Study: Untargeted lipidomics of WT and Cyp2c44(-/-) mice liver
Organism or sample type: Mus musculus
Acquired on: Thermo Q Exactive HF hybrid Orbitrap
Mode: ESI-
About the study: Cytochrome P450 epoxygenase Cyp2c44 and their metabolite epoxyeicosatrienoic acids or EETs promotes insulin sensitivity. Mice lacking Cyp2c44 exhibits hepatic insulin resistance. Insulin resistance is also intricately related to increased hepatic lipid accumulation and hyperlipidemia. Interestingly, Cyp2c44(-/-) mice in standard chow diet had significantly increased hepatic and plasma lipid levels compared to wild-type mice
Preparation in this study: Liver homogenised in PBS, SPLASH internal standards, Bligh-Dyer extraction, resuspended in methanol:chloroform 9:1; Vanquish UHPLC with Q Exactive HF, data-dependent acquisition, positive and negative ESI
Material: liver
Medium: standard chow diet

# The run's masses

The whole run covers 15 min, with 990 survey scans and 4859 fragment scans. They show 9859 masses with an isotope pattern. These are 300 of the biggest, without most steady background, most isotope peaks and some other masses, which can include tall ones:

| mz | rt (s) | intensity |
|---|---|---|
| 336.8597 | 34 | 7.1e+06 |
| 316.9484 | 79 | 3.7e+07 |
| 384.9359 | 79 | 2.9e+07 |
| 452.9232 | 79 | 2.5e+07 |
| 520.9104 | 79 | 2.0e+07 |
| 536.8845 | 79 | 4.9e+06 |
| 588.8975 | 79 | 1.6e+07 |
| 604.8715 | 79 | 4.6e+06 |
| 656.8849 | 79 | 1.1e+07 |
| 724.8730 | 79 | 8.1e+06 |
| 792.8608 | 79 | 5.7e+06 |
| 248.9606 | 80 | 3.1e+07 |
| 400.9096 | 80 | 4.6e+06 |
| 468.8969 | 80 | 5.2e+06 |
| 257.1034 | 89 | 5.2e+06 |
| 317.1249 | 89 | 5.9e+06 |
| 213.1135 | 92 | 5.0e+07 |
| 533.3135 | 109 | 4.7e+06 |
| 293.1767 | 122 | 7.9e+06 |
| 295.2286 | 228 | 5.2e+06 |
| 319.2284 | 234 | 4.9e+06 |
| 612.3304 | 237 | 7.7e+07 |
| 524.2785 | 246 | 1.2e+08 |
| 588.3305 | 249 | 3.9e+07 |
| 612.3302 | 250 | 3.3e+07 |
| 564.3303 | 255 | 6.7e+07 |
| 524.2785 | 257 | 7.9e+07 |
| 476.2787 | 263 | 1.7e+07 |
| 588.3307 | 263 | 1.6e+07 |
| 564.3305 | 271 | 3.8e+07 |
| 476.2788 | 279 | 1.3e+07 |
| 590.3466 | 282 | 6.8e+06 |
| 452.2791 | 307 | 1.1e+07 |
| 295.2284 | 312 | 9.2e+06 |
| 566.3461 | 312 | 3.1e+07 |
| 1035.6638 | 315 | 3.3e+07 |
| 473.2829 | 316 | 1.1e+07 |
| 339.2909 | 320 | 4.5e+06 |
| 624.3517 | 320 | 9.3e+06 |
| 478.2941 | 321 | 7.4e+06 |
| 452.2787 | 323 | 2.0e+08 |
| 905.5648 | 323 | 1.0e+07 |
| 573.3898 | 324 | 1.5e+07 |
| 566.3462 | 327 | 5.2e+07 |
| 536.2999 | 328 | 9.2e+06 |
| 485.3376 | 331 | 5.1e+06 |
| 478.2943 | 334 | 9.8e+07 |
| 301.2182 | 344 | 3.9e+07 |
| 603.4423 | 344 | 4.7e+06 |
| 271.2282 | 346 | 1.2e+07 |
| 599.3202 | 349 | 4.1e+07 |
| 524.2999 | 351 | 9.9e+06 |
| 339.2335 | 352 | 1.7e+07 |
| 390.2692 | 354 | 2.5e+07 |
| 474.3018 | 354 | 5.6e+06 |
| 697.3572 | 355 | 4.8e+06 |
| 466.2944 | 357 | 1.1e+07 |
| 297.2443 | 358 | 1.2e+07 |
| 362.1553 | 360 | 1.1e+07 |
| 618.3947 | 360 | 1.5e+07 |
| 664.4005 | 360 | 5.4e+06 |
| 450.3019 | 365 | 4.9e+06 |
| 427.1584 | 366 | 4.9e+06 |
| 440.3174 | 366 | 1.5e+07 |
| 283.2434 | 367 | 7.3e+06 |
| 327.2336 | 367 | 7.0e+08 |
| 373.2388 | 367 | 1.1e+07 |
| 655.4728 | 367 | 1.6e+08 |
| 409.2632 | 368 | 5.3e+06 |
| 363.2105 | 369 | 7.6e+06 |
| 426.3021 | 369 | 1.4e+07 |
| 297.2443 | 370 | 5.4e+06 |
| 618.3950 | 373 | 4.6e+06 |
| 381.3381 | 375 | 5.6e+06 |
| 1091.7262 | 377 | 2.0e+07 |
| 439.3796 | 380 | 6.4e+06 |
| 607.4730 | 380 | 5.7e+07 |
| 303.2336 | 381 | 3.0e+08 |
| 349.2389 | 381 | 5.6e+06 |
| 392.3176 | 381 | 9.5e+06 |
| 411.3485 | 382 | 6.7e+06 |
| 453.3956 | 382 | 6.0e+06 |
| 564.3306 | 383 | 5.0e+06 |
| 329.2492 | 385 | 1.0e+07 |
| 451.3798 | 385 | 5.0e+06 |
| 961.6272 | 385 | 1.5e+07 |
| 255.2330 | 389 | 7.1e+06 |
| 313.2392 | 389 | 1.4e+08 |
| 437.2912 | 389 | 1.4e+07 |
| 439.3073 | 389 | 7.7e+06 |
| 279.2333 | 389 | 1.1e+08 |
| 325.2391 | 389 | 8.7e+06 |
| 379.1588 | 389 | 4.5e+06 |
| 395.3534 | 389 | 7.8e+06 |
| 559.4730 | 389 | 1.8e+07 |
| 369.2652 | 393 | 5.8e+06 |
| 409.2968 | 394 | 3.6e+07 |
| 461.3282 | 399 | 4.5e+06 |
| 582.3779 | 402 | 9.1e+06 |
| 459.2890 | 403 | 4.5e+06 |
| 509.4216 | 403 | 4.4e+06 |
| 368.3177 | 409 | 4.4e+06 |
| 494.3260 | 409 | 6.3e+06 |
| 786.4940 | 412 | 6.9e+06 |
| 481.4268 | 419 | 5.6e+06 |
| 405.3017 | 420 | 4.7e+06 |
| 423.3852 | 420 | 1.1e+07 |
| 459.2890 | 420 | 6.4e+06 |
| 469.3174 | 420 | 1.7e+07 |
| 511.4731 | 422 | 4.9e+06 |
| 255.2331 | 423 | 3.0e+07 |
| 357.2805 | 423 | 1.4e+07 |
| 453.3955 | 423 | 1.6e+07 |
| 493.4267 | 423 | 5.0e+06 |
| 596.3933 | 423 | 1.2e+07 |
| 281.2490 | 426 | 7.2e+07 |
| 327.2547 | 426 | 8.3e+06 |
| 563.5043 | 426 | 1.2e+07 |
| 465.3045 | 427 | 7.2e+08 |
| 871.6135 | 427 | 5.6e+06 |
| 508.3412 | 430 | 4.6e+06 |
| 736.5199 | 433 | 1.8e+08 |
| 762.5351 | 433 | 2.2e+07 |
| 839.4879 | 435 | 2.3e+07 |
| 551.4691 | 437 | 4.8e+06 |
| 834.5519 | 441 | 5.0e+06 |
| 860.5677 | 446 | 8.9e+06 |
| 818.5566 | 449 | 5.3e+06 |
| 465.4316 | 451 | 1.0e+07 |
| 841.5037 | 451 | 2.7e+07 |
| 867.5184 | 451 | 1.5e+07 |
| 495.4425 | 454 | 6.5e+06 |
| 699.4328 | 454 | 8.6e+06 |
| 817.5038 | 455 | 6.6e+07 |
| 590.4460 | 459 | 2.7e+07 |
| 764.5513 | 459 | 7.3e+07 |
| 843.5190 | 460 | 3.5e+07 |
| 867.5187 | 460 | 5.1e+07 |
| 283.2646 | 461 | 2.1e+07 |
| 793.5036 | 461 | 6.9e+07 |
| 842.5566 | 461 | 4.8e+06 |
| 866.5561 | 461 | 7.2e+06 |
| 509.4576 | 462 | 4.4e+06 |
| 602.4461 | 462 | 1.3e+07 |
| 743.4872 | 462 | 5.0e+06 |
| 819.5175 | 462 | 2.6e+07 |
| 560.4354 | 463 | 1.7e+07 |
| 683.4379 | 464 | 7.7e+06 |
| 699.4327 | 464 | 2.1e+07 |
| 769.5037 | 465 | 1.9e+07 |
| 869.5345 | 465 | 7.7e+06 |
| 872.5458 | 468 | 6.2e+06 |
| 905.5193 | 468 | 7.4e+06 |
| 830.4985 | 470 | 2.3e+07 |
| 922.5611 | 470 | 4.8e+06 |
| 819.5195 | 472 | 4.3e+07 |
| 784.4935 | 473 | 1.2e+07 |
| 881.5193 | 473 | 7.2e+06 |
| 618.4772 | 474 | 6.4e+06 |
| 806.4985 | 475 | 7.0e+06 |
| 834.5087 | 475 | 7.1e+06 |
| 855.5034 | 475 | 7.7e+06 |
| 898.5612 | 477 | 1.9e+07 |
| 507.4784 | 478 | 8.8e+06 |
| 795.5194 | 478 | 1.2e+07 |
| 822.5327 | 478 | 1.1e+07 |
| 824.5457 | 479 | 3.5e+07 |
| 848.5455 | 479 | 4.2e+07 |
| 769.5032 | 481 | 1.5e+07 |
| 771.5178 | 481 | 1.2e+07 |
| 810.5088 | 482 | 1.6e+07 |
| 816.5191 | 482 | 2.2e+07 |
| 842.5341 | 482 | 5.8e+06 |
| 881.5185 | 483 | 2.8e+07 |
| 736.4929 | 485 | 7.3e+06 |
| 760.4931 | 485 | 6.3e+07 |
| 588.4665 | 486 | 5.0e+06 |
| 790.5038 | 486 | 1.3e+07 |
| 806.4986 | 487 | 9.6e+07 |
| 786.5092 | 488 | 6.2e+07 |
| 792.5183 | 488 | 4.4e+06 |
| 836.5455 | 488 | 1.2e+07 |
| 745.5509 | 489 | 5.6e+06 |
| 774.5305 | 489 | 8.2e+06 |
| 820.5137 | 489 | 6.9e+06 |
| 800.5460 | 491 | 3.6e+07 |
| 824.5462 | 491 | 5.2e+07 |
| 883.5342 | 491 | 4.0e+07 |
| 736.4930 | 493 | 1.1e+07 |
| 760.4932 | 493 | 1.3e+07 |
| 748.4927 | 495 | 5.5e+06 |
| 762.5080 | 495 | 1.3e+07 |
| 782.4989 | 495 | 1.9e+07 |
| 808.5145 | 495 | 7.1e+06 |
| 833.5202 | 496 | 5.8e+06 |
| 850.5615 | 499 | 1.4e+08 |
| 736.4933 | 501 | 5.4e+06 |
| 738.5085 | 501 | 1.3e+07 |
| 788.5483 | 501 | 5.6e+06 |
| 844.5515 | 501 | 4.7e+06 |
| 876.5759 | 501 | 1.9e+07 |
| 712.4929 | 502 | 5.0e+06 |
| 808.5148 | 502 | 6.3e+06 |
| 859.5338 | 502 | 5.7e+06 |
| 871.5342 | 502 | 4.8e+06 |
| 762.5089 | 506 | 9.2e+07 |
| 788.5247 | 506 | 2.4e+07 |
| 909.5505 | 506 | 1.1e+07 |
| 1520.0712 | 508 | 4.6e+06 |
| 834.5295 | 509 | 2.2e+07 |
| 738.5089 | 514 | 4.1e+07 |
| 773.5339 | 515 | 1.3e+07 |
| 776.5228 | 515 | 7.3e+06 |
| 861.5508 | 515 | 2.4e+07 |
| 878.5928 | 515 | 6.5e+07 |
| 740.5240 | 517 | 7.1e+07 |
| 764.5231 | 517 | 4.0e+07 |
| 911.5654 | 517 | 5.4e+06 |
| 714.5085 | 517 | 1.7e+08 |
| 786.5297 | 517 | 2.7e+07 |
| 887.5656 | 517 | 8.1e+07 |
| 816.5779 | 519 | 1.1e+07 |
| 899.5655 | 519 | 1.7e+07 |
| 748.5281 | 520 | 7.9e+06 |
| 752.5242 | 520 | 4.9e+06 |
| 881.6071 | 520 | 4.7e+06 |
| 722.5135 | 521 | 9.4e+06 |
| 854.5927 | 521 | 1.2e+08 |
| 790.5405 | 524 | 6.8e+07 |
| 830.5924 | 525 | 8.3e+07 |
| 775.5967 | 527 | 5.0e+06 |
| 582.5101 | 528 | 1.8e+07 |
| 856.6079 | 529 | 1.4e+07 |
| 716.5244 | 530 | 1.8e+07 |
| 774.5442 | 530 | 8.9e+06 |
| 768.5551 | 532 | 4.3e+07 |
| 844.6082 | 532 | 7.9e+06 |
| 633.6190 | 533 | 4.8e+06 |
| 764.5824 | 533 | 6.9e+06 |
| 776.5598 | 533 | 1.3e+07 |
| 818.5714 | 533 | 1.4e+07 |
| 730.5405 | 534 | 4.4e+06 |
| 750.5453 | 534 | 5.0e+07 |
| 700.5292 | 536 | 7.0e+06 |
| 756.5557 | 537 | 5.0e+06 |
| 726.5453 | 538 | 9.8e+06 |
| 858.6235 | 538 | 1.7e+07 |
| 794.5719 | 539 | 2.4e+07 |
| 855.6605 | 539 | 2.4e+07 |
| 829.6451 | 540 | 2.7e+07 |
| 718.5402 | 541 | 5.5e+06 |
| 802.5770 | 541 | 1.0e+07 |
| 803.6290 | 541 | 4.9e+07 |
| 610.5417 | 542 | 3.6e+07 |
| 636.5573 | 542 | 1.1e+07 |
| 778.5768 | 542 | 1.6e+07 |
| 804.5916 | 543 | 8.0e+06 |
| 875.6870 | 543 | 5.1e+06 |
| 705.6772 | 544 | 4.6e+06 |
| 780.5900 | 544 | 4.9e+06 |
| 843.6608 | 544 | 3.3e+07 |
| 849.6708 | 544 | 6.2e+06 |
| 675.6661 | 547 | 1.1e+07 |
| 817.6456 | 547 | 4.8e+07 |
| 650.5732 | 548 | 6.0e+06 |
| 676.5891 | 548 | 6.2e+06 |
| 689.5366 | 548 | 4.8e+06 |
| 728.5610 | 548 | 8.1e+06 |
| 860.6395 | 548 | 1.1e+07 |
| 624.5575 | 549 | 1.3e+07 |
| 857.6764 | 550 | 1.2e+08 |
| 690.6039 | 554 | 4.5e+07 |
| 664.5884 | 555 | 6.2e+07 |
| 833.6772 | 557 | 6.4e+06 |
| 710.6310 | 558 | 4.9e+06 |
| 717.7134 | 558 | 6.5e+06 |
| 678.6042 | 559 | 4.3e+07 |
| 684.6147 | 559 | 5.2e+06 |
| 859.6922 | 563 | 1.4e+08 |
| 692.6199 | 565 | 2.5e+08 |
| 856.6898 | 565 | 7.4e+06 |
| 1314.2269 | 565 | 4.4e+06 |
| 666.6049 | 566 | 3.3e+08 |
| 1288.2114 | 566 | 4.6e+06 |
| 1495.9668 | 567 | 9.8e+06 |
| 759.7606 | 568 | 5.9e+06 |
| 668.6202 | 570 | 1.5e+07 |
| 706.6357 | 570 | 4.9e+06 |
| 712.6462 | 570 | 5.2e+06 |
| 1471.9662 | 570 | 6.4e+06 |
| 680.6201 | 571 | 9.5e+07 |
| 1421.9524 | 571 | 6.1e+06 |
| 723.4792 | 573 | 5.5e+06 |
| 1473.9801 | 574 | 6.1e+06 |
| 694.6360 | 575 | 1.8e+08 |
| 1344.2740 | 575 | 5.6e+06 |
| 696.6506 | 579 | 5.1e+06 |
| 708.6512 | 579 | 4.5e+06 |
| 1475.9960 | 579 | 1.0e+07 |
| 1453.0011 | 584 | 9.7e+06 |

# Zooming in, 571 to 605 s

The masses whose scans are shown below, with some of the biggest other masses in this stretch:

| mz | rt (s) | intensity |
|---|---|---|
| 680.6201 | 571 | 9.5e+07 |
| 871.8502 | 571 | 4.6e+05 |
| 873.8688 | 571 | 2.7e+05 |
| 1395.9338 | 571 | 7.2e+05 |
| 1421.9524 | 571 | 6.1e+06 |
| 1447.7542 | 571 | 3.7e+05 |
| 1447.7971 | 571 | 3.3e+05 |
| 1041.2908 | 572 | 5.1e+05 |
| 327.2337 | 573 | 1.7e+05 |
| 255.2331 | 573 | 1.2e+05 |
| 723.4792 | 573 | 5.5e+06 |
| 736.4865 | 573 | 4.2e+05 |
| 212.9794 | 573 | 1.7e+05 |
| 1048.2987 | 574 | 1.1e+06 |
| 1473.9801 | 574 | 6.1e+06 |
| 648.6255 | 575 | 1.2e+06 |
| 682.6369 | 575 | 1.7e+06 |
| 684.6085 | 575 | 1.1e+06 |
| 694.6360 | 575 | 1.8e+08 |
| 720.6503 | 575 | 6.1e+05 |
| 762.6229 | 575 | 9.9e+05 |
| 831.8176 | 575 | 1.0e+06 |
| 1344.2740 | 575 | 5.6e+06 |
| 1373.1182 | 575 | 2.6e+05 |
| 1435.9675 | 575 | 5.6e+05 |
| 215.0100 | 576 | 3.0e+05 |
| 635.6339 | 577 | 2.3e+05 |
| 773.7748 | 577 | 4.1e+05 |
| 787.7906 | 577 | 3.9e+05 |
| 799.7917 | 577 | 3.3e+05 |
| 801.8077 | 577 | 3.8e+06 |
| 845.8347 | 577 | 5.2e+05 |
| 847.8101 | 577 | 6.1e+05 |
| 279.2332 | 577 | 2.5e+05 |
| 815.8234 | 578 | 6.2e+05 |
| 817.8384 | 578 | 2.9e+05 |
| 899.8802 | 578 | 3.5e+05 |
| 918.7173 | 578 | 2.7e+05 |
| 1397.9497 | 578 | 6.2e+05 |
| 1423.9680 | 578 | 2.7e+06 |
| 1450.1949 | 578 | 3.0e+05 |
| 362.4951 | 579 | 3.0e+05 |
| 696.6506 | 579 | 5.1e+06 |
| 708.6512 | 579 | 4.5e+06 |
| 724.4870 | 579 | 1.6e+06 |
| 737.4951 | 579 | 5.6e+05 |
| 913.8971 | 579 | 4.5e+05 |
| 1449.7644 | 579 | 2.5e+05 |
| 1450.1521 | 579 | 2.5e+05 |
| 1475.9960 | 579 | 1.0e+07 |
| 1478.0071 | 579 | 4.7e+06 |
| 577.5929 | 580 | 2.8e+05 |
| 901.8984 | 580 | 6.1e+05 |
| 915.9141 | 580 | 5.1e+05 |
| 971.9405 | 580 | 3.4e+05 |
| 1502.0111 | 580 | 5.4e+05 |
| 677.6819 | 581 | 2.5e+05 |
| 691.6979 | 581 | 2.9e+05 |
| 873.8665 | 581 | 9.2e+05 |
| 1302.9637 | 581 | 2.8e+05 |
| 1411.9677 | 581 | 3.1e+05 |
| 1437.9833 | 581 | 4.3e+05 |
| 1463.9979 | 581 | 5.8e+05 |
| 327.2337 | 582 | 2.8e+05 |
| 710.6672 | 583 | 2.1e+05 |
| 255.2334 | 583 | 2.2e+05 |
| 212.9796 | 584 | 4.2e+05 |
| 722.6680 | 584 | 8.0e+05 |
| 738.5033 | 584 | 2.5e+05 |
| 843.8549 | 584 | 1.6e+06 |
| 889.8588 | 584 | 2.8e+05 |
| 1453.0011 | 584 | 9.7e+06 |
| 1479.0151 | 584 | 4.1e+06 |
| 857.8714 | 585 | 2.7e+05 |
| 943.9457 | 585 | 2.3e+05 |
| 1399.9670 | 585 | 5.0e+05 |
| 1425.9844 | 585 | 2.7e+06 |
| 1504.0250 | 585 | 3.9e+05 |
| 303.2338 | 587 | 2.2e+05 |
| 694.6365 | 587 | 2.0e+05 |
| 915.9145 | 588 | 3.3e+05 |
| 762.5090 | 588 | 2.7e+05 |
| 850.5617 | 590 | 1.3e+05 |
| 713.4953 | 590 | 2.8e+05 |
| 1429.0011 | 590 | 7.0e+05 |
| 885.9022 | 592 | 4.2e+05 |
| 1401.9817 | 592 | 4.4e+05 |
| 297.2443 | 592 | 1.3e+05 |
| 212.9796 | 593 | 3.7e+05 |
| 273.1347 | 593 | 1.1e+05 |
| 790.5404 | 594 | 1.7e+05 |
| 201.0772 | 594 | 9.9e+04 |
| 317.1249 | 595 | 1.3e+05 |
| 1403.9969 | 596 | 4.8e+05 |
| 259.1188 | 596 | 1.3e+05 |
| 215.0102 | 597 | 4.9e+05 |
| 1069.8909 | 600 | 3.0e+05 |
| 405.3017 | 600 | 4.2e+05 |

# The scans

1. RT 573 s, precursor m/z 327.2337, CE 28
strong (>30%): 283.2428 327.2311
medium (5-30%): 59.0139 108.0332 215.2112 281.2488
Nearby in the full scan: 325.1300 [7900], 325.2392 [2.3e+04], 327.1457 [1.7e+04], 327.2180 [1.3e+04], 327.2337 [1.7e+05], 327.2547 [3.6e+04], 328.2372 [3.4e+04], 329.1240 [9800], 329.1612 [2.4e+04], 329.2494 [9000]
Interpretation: Neutral losses: CO2 to 283.2428. Low-mass fragments fit 59.0139 C2H3O2-.

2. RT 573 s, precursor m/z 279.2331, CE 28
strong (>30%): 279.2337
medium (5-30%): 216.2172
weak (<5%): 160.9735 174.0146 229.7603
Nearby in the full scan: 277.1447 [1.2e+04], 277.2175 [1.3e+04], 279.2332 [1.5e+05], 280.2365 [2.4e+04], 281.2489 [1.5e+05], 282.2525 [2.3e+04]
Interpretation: Best ion formula, uncertain: C18H31O2-. May be an in-source fragment.

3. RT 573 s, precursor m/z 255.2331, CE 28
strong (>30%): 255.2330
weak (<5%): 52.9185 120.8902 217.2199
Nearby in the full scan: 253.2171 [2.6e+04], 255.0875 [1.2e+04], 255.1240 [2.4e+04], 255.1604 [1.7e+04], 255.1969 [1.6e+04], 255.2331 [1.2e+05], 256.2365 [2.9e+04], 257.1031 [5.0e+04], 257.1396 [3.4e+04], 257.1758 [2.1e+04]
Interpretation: Best ion formula, uncertain: C16H31O2-. May be an in-source fragment.

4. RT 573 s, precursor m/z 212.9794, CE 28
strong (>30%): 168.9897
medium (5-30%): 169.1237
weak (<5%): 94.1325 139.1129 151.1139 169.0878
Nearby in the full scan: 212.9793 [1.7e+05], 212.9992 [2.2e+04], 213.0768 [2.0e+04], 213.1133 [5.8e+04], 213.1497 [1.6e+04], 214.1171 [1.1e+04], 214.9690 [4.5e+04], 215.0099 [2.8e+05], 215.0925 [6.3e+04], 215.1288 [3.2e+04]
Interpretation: [M-H]- of C4HF7O2; best candidate, uncertain: PFBA, O=C(O)C(F)(F)C(F)(F)C(F)(F)F. Likely class: Alkyl halides.
Structure candidates for C4HF7O2 [M-H]-, most likely first:
- PFBA, O=C(O)C(F)(F)C(F)(F)C(F)(F)F 0.58
- other 0.42
Peak formulas, by exact mass:
- m/z 168.9897 C3F7- (CO2 lost)

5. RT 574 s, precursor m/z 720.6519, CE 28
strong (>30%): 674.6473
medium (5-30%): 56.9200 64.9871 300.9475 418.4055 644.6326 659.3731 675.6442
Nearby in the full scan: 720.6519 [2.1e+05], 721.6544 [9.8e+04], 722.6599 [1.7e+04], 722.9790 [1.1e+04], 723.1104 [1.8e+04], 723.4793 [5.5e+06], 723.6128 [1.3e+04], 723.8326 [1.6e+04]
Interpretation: Ion formula C45H86NO5-; adduct and structure open. Likely class: Sphingolipids.
Peak formulas, by exact mass:
- m/z 674.6473 C44H84NO3- (CH2O2 lost)
- m/z 418.4055 C28H52NO-

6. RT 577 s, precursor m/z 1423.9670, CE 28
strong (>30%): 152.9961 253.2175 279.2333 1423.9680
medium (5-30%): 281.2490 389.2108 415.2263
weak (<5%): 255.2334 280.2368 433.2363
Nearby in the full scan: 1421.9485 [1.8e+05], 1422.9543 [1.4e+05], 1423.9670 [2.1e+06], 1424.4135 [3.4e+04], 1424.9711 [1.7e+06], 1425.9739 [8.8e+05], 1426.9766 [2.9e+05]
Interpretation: Best ion formula, uncertain: C79H141O17P2-.
Peak formulas, by exact mass:
- m/z 1423.9680 C79H141O17P2- (precursor)
- m/z 433.2363 C21H38O7P-
- m/z 415.2263 C21H36O6P-
- m/z 389.2108 C19H34O6P-
- m/z 281.2490 C18H33O2-
- m/z 279.2333 C18H31O2-
- m/z 255.2334 C16H31O2-
- m/z 253.2175 C16H29O2-
- m/z 152.9961 C3H6O5P-

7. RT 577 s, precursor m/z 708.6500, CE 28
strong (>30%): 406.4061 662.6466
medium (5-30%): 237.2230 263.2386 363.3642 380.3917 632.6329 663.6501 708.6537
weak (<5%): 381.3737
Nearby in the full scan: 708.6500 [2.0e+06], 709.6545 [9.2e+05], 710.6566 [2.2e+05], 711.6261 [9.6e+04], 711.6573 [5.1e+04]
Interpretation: Ion formula C44H86NO5-; adduct and structure open.
Peak formulas, by exact mass:
- m/z 708.6537 C44H86NO5- (precursor)
- m/z 662.6466 C43H84NO3- (CH2O2 lost)
- m/z 406.4061 C27H52NO-
- m/z 380.3917 C25H50NO-
- m/z 363.3642 C25H47O-
- m/z 263.2386 C18H31O-
- m/z 237.2230 C16H29O-

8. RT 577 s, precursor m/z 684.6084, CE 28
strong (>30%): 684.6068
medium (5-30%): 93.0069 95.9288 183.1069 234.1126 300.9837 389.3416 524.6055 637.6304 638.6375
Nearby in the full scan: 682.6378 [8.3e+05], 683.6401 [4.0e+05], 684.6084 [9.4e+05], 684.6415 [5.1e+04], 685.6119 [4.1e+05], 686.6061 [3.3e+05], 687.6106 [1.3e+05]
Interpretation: Best ion formula, uncertain: C42H83ClNO3-. This ion alone may not settle the call.

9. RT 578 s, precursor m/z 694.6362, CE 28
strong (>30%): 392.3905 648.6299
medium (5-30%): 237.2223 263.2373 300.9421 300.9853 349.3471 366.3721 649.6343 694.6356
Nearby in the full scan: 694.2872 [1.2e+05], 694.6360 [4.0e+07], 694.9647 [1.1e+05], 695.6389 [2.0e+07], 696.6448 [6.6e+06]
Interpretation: Appears at about the same time as scan 8, and together they fit one molecule, C42H83NO3, as [M+Cl]- there and [M+HCOO]- here. The ion is then C43H84NO5-.
Peak formulas, by exact mass:
- m/z 694.6356 C43H84NO5- (precursor)
- m/z 648.6299 C42H82NO3- (CH2O2 lost)
- m/z 392.3905 C26H50NO-
- m/z 349.3471 C24H45O-
- m/z 237.2223 C16H29O-

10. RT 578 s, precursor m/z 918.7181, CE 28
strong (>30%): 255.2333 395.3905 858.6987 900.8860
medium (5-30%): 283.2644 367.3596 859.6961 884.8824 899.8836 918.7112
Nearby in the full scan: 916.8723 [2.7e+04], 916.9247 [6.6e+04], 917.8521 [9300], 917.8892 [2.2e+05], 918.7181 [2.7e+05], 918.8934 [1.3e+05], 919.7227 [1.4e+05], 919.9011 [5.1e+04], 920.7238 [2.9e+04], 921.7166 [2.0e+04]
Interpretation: PC 16:0_26:0, C50H100NO8P, [M+HCOO]-; phosphatidylcholine by its class-specific fragments.
Peak formulas, by exact mass:
- m/z 918.7112 C51H101NO10P- (precursor)
- m/z 858.6987 C49H97NO8P- (C2H4O2 lost)
- m/z 395.3905 C26H51O2-
- m/z 367.3596 C24H47O2-
- m/z 283.2644 C18H35O2-
- m/z 255.2333 C16H31O2-

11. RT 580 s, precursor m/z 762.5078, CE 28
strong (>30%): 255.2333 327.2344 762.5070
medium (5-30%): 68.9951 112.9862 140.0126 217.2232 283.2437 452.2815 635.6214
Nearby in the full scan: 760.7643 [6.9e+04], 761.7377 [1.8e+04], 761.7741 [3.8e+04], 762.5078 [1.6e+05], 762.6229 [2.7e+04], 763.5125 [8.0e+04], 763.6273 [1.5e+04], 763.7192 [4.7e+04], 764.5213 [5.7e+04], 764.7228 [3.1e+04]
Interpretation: Lipid: PE 16:0_22:6 (C43H74NO8P, [M-H]-). Double-bond positions are not determined.
Peak formulas, by exact mass:
- m/z 762.5070 C43H73NO8P- (precursor)
- m/z 452.2815 C28H38NO4-
- m/z 327.2344 C22H31O2-
- m/z 283.2437 C21H31-
- m/z 255.2333 C16H31O2-
- m/z 140.0126 C2H7NO4P-

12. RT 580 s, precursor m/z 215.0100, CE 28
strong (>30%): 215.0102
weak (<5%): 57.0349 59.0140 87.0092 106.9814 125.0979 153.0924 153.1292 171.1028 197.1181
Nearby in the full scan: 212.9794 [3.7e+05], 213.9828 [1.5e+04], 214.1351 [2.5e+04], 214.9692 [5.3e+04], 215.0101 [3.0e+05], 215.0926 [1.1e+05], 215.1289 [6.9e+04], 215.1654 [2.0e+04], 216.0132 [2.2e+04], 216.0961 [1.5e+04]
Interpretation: Low-mass fragments fit 87.0092 C3H3O3-, 59.0140 C2H3O2-, 57.0349 C3H5O-.

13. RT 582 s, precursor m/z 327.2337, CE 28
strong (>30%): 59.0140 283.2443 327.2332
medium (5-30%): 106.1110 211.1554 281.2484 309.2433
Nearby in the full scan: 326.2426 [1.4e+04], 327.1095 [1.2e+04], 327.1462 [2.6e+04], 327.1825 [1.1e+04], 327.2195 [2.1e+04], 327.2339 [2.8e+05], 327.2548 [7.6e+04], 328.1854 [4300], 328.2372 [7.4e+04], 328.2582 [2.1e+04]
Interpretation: Ion formula C22H31O2-; adduct and structure open. Likely class: Fatty Acyls. May be an in-source fragment.
Peak formulas, by exact mass:
- m/z 327.2332 C22H31O2- (precursor)
- m/z 283.2443 C21H31- (CO2 lost)
- m/z 59.0140 C2H3O2-

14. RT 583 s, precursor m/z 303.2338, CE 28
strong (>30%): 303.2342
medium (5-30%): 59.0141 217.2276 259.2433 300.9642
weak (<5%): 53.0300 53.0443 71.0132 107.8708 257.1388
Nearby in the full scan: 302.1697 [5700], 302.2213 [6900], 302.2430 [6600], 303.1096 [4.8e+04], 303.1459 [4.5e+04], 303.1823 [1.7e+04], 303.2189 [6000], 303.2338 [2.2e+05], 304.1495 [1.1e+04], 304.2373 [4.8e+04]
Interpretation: Best ion formula, uncertain: C20H31O2-. May be an in-source fragment.

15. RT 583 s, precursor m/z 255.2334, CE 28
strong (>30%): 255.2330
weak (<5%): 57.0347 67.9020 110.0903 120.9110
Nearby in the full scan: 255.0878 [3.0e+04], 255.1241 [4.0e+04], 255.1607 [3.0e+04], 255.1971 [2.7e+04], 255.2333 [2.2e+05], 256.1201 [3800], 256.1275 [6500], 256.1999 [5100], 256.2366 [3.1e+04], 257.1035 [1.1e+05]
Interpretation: Best ion formula, uncertain: C16H31O2-.

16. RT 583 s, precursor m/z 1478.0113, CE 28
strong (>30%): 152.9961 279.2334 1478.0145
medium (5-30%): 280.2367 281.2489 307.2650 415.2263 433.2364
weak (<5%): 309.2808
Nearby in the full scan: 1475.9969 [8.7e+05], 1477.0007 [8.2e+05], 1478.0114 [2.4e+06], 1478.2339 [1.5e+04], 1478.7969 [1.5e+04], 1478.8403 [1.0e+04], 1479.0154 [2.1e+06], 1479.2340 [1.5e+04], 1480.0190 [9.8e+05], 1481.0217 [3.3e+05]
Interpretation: Best ion formula, uncertain: C83H147O17P2-.
Peak formulas, by exact mass:
- m/z 1478.0145 C83H147O17P2- (precursor)
- m/z 433.2364 C21H38O7P-
- m/z 415.2263 C21H36O6P-
- m/z 307.2650 C20H35O2-
- m/z 281.2489 C18H33O2-
- m/z 279.2334 C18H31O2-
- m/z 152.9961 C3H6O5P-

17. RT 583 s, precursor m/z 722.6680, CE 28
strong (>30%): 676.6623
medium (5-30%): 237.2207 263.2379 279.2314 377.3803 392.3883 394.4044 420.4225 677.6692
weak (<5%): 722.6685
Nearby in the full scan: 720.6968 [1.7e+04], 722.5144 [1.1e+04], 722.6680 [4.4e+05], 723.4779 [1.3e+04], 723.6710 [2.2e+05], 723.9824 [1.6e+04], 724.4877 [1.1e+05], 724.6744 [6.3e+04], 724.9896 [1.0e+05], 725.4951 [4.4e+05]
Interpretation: Ion formula C45H88NO5-; adduct and structure open. Likely class: Sphingolipids.
Peak formulas, by exact mass:
- m/z 722.6685 C45H88NO5- (precursor)
- m/z 676.6623 C44H86NO3- (CH2O2 lost)
- m/z 420.4225 C28H54NO-
- m/z 394.4044 C26H52NO-
- m/z 377.3803 C26H49O-
- m/z 263.2379 C18H31O-

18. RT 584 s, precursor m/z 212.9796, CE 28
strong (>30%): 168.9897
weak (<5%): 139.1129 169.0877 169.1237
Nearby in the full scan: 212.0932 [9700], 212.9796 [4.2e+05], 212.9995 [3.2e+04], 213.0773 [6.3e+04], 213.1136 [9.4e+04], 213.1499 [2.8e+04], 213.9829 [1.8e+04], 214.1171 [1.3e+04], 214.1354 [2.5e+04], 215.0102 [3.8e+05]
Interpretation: [M-H]- of C4HF7O2; best candidate, uncertain: PFBA, O=C(O)C(F)(F)C(F)(F)C(F)(F)F. Likely class: Alkyl halides.
Structure candidates for C4HF7O2 [M-H]-, most likely first:
- PFBA, O=C(O)C(F)(F)C(F)(F)C(F)(F)F 0.58
- other 0.42
Peak formulas, by exact mass:
- m/z 168.9897 C3F7- (CO2 lost)

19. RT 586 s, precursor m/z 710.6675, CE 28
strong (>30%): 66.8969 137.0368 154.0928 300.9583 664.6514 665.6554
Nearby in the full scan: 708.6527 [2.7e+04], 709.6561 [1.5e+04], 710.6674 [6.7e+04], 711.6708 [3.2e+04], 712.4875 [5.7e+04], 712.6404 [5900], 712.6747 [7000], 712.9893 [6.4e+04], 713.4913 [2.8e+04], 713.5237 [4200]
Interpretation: Ion formula C44H88NO5-; adduct and structure open. This scan alone may not settle the call. Much of the strong signal is not assigned to this ion.

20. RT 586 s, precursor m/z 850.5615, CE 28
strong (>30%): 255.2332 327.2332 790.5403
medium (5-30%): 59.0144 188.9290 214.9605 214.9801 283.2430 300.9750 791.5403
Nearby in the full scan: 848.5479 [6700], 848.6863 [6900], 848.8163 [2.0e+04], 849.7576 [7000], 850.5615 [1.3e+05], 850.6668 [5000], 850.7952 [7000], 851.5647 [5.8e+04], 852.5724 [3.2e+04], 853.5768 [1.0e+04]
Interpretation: Level 3: PC 16:0_22:6 | C46H80NO8P | [M+HCOO]-.
Peak formulas, by exact mass:
- m/z 790.5403 C45H77NO8P- (C2H4O2 lost)
- m/z 327.2332 C22H31O2-
- m/z 300.9750 C10H6O9P-
- m/z 283.2430 C21H31-
- m/z 255.2332 C16H31O2-
- m/z 214.9605 C3H4O9P-
- m/z 59.0144 C2H3O2-

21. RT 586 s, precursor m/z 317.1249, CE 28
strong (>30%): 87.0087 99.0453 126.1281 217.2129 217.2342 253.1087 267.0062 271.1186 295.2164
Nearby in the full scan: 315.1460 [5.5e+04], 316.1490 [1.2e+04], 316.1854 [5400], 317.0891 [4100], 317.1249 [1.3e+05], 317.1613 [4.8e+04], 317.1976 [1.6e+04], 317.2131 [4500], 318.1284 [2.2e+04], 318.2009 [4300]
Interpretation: Best ion formula, uncertain: C14H21O8-.
Peak formulas, by exact mass:
- m/z 271.1186 C13H19O6- (CH2O2 lost)
- m/z 253.1087 C13H17O5- (CH2O2 + H2O lost)
- m/z 99.0453 C5H7O2-
- m/z 87.0087 C3H3O3-

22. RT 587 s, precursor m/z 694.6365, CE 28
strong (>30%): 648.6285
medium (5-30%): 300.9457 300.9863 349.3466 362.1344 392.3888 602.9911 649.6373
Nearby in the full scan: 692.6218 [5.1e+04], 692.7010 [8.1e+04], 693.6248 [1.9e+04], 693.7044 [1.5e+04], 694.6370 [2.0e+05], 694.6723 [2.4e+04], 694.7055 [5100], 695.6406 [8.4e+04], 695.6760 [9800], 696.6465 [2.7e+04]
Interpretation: Ion formula C43H84NO5-; adduct and structure open. Likely class: Sphingolipids.
Peak formulas, by exact mass:
- m/z 648.6285 C42H82NO3- (CH2O2 lost)
- m/z 392.3888 C26H50NO-

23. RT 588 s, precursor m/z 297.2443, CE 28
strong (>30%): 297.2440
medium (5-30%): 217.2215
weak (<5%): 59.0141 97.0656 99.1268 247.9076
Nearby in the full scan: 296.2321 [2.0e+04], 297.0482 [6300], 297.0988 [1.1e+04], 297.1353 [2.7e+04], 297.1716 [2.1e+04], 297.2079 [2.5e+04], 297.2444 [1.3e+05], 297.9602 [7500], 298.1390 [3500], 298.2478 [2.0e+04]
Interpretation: Best ion formula, uncertain: C18H33O3-.

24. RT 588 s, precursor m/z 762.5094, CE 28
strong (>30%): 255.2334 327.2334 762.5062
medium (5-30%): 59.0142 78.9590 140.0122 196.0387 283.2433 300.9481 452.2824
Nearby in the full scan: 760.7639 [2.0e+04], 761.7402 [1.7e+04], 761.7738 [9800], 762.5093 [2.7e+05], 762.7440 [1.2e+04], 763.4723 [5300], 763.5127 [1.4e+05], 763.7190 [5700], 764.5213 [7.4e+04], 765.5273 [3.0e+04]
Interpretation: Lipid: PE 16:0_22:6 (C43H74NO8P, [M-H]-).
Peak formulas, by exact mass:
- m/z 762.5062 C43H73NO8P- (precursor)
- m/z 452.2824 C28H38NO4-
- m/z 327.2334 C22H31O2-
- m/z 283.2433 C21H31-
- m/z 255.2334 C16H31O2-
- m/z 196.0387 C5H11NO5P-
- m/z 140.0122 C2H7NO4P-
- m/z 78.9590 O3P-
- m/z 59.0142 C2H3O2-

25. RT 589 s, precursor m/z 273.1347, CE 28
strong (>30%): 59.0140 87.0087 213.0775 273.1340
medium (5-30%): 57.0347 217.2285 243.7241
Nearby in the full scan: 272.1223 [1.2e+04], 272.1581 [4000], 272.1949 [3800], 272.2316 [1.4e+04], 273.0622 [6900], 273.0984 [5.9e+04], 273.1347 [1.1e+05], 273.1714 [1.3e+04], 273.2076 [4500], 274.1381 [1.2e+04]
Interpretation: Ion formula C13H21O6-; adduct and structure open.
Peak formulas, by exact mass:
- m/z 273.1340 C13H21O6- (precursor)
- m/z 213.0775 C10H13O5- (C3H8O lost)
- m/z 87.0087 C3H3O3- (C10H18O3 lost)
- m/z 59.0140 C2H3O2-
- m/z 57.0347 C3H5O-

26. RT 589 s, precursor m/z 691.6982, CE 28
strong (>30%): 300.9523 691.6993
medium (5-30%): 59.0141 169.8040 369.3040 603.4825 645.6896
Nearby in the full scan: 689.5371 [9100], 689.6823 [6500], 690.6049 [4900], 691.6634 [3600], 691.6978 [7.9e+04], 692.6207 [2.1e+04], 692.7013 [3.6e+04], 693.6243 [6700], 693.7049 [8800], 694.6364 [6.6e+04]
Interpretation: Best ion formula, uncertain: C46H91O3-. This scan alone may not settle the call.

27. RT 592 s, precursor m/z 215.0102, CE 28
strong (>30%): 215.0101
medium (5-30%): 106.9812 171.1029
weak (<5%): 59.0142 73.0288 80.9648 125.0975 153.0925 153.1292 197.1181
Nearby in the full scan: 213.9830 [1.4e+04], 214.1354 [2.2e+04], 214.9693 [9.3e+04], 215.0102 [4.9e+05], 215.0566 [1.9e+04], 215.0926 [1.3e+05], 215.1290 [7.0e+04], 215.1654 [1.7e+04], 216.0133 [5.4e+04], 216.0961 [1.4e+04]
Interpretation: Low-mass fragments fit 59.0142 C2H3O2-.

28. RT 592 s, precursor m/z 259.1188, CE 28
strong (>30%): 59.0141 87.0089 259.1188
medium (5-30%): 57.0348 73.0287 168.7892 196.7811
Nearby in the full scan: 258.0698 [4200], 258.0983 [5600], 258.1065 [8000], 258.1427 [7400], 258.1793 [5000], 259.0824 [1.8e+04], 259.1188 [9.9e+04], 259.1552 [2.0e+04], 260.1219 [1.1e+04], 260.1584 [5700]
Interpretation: Ion formula C12H19O6-; adduct and structure open.
Peak formulas, by exact mass:
- m/z 259.1188 C12H19O6- (precursor)
- m/z 87.0089 C3H3O3- (C9H16O3 lost)
- m/z 73.0287 C3H5O2- (C9H14O4 lost)
- m/z 59.0141 C2H3O2-
- m/z 57.0348 C3H5O-

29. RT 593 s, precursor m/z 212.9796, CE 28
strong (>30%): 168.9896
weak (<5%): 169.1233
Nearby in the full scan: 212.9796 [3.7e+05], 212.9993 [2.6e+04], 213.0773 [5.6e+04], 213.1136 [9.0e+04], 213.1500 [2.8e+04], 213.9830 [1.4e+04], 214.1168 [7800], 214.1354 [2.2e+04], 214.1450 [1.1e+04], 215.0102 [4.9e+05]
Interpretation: [M-H]- of C4HF7O2; best candidate, uncertain: PFBA, O=C(O)C(F)(F)C(F)(F)C(F)(F)F. Likely class: Alkyl halides.
Structure candidates for C4HF7O2 [M-H]-, most likely first:
- PFBA, O=C(O)C(F)(F)C(F)(F)C(F)(F)F 0.58
- other 0.42
Peak formulas, by exact mass:
- m/z 168.9896 C3F7- (CO2 lost)

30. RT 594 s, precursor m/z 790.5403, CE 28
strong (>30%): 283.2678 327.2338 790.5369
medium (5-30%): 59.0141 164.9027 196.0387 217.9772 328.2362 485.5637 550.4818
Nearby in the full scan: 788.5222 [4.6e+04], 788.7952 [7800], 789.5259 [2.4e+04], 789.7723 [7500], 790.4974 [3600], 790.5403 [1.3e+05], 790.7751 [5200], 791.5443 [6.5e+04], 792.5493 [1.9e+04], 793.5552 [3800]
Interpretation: Ion formula C45H77NO8P-; adduct and structure open.

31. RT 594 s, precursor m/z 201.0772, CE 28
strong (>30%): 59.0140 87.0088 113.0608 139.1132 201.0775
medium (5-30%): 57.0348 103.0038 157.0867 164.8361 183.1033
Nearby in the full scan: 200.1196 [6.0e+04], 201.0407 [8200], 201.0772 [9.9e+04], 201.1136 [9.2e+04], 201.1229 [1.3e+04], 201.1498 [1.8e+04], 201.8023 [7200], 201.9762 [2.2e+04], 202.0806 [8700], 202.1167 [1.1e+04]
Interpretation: Best ion formula, uncertain: C9H13O5-. This spectrum alone may not be enough to confirm it. The spectrum may be mixed.
Peak formulas, by exact mass:
- m/z 201.0775 C9H13O5- (precursor)
- m/z 157.0867 C8H13O3- (CO2 lost)
- m/z 113.0608 C6H9O2- (C3H4O3 lost)
- m/z 103.0038 C3H3O4- (C6H10O lost)
- m/z 87.0088 C3H3O3- (C6H10O2 lost)
- m/z 59.0140 C2H3O2- (C7H10O3 lost)
- m/z 57.0348 C3H5O- (C6H8O4 lost)

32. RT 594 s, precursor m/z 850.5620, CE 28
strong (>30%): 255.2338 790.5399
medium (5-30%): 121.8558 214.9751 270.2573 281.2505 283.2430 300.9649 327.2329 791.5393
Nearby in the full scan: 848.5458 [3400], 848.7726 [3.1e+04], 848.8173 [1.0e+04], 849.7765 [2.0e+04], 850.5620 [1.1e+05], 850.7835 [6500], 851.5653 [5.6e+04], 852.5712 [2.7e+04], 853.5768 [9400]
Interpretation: Level 3: PC 16:0_22:6 | C46H80NO8P | [M+HCOO]-.
Peak formulas, by exact mass:
- m/z 790.5399 C45H77NO8P- (C2H4O2 lost)
- m/z 327.2329 C22H31O2-
- m/z 283.2430 C21H31-
- m/z 255.2338 C16H31O2-
- m/z 214.9751 C7H4O6P-

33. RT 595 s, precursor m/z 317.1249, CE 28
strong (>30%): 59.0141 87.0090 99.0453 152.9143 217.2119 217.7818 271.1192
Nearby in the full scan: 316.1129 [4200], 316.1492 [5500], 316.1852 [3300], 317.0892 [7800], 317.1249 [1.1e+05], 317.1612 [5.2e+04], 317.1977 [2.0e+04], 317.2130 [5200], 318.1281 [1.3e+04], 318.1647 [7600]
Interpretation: Ion formula C14H21O8-; adduct and structure open.
Peak formulas, by exact mass:
- m/z 271.1192 C13H19O6- (CH2O2 lost)
- m/z 99.0453 C5H7O2-
- m/z 87.0090 C3H3O3-
- m/z 59.0141 C2H3O2-

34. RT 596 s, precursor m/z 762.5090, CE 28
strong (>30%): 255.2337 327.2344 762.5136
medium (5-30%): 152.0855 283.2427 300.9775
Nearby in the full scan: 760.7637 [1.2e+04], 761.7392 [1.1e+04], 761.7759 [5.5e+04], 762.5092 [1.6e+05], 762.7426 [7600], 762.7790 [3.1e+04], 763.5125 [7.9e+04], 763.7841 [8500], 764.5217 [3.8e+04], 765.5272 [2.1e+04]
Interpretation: A weak lead: PE 38:6, C43H74NO8P, [M-H]-.
Peak formulas, by exact mass:
- m/z 762.5136 C43H73NO8P- (precursor)
- m/z 327.2344 C22H31O2-
- m/z 283.2427 C21H31-
- m/z 255.2337 C16H31O2-

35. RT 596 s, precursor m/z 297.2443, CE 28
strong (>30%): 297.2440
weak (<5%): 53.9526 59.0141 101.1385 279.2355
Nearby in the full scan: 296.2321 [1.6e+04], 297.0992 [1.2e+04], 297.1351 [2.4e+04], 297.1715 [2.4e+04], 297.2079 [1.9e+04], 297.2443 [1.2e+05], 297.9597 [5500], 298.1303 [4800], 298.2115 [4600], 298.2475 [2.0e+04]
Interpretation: Ion formula C18H33O3-; adduct and structure open.

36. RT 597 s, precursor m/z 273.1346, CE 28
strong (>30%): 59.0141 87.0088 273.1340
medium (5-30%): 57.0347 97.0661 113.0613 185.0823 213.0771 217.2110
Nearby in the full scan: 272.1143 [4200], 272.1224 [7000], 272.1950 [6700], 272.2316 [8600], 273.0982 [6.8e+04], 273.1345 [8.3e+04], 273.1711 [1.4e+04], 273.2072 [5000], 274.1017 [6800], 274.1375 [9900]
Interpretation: Ion formula C13H21O6-; adduct and structure open.
Peak formulas, by exact mass:
- m/z 273.1340 C13H21O6- (precursor)
- m/z 213.0771 C10H13O5- (C3H8O lost)
- m/z 185.0823 C9H13O4- (C4H8O2 lost)
- m/z 113.0613 C6H9O2- (C7H12O4 lost)
- m/z 97.0661 C6H9O- (C7H12O5 lost)
- m/z 87.0088 C3H3O3- (C10H18O3 lost)
- m/z 59.0141 C2H3O2-
- m/z 57.0347 C3H5O-

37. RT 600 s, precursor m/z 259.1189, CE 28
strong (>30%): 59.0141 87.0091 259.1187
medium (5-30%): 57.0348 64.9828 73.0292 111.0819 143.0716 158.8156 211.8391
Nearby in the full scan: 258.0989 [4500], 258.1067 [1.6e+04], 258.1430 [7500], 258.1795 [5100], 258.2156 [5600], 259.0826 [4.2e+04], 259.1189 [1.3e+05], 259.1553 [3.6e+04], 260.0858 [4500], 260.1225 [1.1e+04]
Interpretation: Ion formula C12H19O6-; adduct and structure open.
Peak formulas, by exact mass:
- m/z 259.1187 C12H19O6- (precursor)
- m/z 143.0716 C7H11O3- (C5H8O3 lost)
- m/z 111.0819 C7H11O- (C5H8O5 lost)
- m/z 87.0091 C3H3O3- (C9H16O3 lost)
- m/z 73.0292 C3H5O2- (C9H14O4 lost)
- m/z 59.0141 C2H3O2-
- m/z 57.0348 C3H5O-

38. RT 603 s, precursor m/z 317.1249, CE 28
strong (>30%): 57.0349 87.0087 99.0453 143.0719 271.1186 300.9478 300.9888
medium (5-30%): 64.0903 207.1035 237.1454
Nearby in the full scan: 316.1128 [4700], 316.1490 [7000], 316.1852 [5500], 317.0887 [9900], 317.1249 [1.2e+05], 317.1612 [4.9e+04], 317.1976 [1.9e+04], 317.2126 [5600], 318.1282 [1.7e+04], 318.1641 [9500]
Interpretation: Ion formula C14H21O8-; adduct and structure open.
Peak formulas, by exact mass:
- m/z 271.1186 C13H19O6- (CH2O2 lost)
- m/z 207.1035 C12H15O3- (C2H6O5 lost)
- m/z 143.0719 C7H11O3- (C7H10O5 lost)
- m/z 99.0453 C5H7O2-
- m/z 87.0087 C3H3O3-
- m/z 57.0349 C3H5O-

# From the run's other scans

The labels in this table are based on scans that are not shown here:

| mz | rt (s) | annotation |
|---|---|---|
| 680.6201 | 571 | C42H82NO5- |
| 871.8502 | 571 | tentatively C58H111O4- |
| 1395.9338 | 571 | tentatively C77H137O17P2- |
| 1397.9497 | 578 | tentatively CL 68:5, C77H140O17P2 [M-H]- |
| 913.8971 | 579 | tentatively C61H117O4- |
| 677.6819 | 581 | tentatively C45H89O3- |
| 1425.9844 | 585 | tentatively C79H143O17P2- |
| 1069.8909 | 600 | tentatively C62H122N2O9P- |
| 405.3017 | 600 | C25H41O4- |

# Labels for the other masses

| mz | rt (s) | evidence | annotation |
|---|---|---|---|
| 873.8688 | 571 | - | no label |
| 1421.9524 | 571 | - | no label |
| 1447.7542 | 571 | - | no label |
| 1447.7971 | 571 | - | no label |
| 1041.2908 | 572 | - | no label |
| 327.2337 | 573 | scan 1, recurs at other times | no label (perhaps background, or a peak's tail) |
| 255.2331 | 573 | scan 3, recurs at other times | tentatively C16H31O2- (perhaps background, or a peak's tail) |
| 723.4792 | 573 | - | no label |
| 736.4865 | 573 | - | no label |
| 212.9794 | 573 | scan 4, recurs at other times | tentatively PFBA, C4HF7O2 [M-H]-, usually a lab contaminant (perhaps background, or a peak's tail) |
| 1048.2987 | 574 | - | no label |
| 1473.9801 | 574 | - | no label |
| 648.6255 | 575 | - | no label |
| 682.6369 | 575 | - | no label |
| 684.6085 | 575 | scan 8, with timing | probably [M+Cl]- of the molecule that gives 694.6360 (C42H83NO3) |
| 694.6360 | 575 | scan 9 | C43H84NO5-, which with 684.6085 and 762.6229 fits [M+HCOO]- of C42H83NO3 |
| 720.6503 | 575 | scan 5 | C45H86NO5- |
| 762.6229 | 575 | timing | probably [M+HCOO+HCOONa]- of the molecule that gives 694.6360 (C42H83NO3) |
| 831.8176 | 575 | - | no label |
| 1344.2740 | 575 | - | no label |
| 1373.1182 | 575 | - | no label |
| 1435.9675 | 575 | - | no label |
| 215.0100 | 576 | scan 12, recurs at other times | no label (perhaps background, or a peak's tail) |
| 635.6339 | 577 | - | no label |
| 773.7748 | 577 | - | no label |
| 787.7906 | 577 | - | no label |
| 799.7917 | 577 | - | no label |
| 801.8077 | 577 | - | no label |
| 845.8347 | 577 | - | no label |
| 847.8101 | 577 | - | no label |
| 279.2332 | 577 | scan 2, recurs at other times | tentatively C18H31O2- (perhaps background, or a peak's tail) |
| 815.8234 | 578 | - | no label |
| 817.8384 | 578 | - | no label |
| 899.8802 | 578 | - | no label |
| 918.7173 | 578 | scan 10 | PC 16:0_26:0, C50H100NO8P [M+HCOO]- |
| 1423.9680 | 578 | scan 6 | tentatively C79H141O17P2- |
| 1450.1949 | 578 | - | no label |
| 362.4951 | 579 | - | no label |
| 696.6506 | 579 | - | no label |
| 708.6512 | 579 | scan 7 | C44H86NO5- |
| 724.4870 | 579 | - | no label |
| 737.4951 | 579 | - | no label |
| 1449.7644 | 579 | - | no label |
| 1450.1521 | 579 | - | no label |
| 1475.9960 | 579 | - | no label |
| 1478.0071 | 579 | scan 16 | tentatively C83H147O17P2- |
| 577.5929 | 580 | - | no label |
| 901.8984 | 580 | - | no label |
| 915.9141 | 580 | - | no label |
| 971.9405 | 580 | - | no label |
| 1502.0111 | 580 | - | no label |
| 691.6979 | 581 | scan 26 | tentatively C46H91O3- |
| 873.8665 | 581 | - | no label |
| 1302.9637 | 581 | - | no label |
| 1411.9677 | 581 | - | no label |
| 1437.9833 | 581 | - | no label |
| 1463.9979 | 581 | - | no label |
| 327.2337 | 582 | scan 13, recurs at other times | C22H31O2- (perhaps background, or a peak's tail) |
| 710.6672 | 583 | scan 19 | probably C44H88NO5- (the spectrum may be mixed) |
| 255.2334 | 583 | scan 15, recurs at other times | tentatively C16H31O2- (perhaps background, or a peak's tail) |
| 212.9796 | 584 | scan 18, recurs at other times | tentatively PFBA, C4HF7O2 [M-H]-, usually a lab contaminant (perhaps background, or a peak's tail) |
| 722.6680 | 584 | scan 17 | C45H88NO5- |
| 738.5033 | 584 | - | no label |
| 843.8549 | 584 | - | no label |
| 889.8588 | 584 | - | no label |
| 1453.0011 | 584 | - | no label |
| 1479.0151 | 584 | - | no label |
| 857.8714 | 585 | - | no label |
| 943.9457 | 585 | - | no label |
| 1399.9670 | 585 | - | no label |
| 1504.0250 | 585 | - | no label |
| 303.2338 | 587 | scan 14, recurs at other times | tentatively C20H31O2- (perhaps background, or a peak's tail) |
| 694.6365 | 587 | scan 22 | C43H84NO5- |
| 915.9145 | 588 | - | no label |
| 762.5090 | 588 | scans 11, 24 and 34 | PE 16:0_22:6, C43H74NO8P [M-H]- |
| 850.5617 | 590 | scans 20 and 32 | PC 16:0_22:6, C46H80NO8P [M+HCOO]- |
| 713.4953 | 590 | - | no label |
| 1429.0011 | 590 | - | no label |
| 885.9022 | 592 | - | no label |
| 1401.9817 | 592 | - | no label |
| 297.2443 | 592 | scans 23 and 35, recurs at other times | tentatively C18H33O3- (perhaps background, or a peak's tail) |
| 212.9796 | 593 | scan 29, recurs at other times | tentatively PFBA, C4HF7O2 [M-H]-, usually a lab contaminant (perhaps background, or a peak's tail) |
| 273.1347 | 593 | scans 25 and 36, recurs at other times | C13H21O6- (perhaps background, or a peak's tail) |
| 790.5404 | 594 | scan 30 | probably C45H77NO8P- |
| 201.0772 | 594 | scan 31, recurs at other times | tentatively C9H13O5- (the spectrum may be mixed) (perhaps background, or a peak's tail) |
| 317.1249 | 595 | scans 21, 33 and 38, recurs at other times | tentatively C14H21O8- (perhaps background, or a peak's tail) |
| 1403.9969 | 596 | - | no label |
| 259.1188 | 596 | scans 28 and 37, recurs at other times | C12H19O6- (perhaps background, or a peak's tail) |
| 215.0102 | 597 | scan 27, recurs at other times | no label (perhaps background, or a peak's tail) |

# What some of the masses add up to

- At 575 s, 3 masses probably come from one molecule, C42H83NO3: 694.6360 [M+HCOO]-, 684.6085 [M+Cl]- and 762.6229 [M+HCOO+HCOONa]-.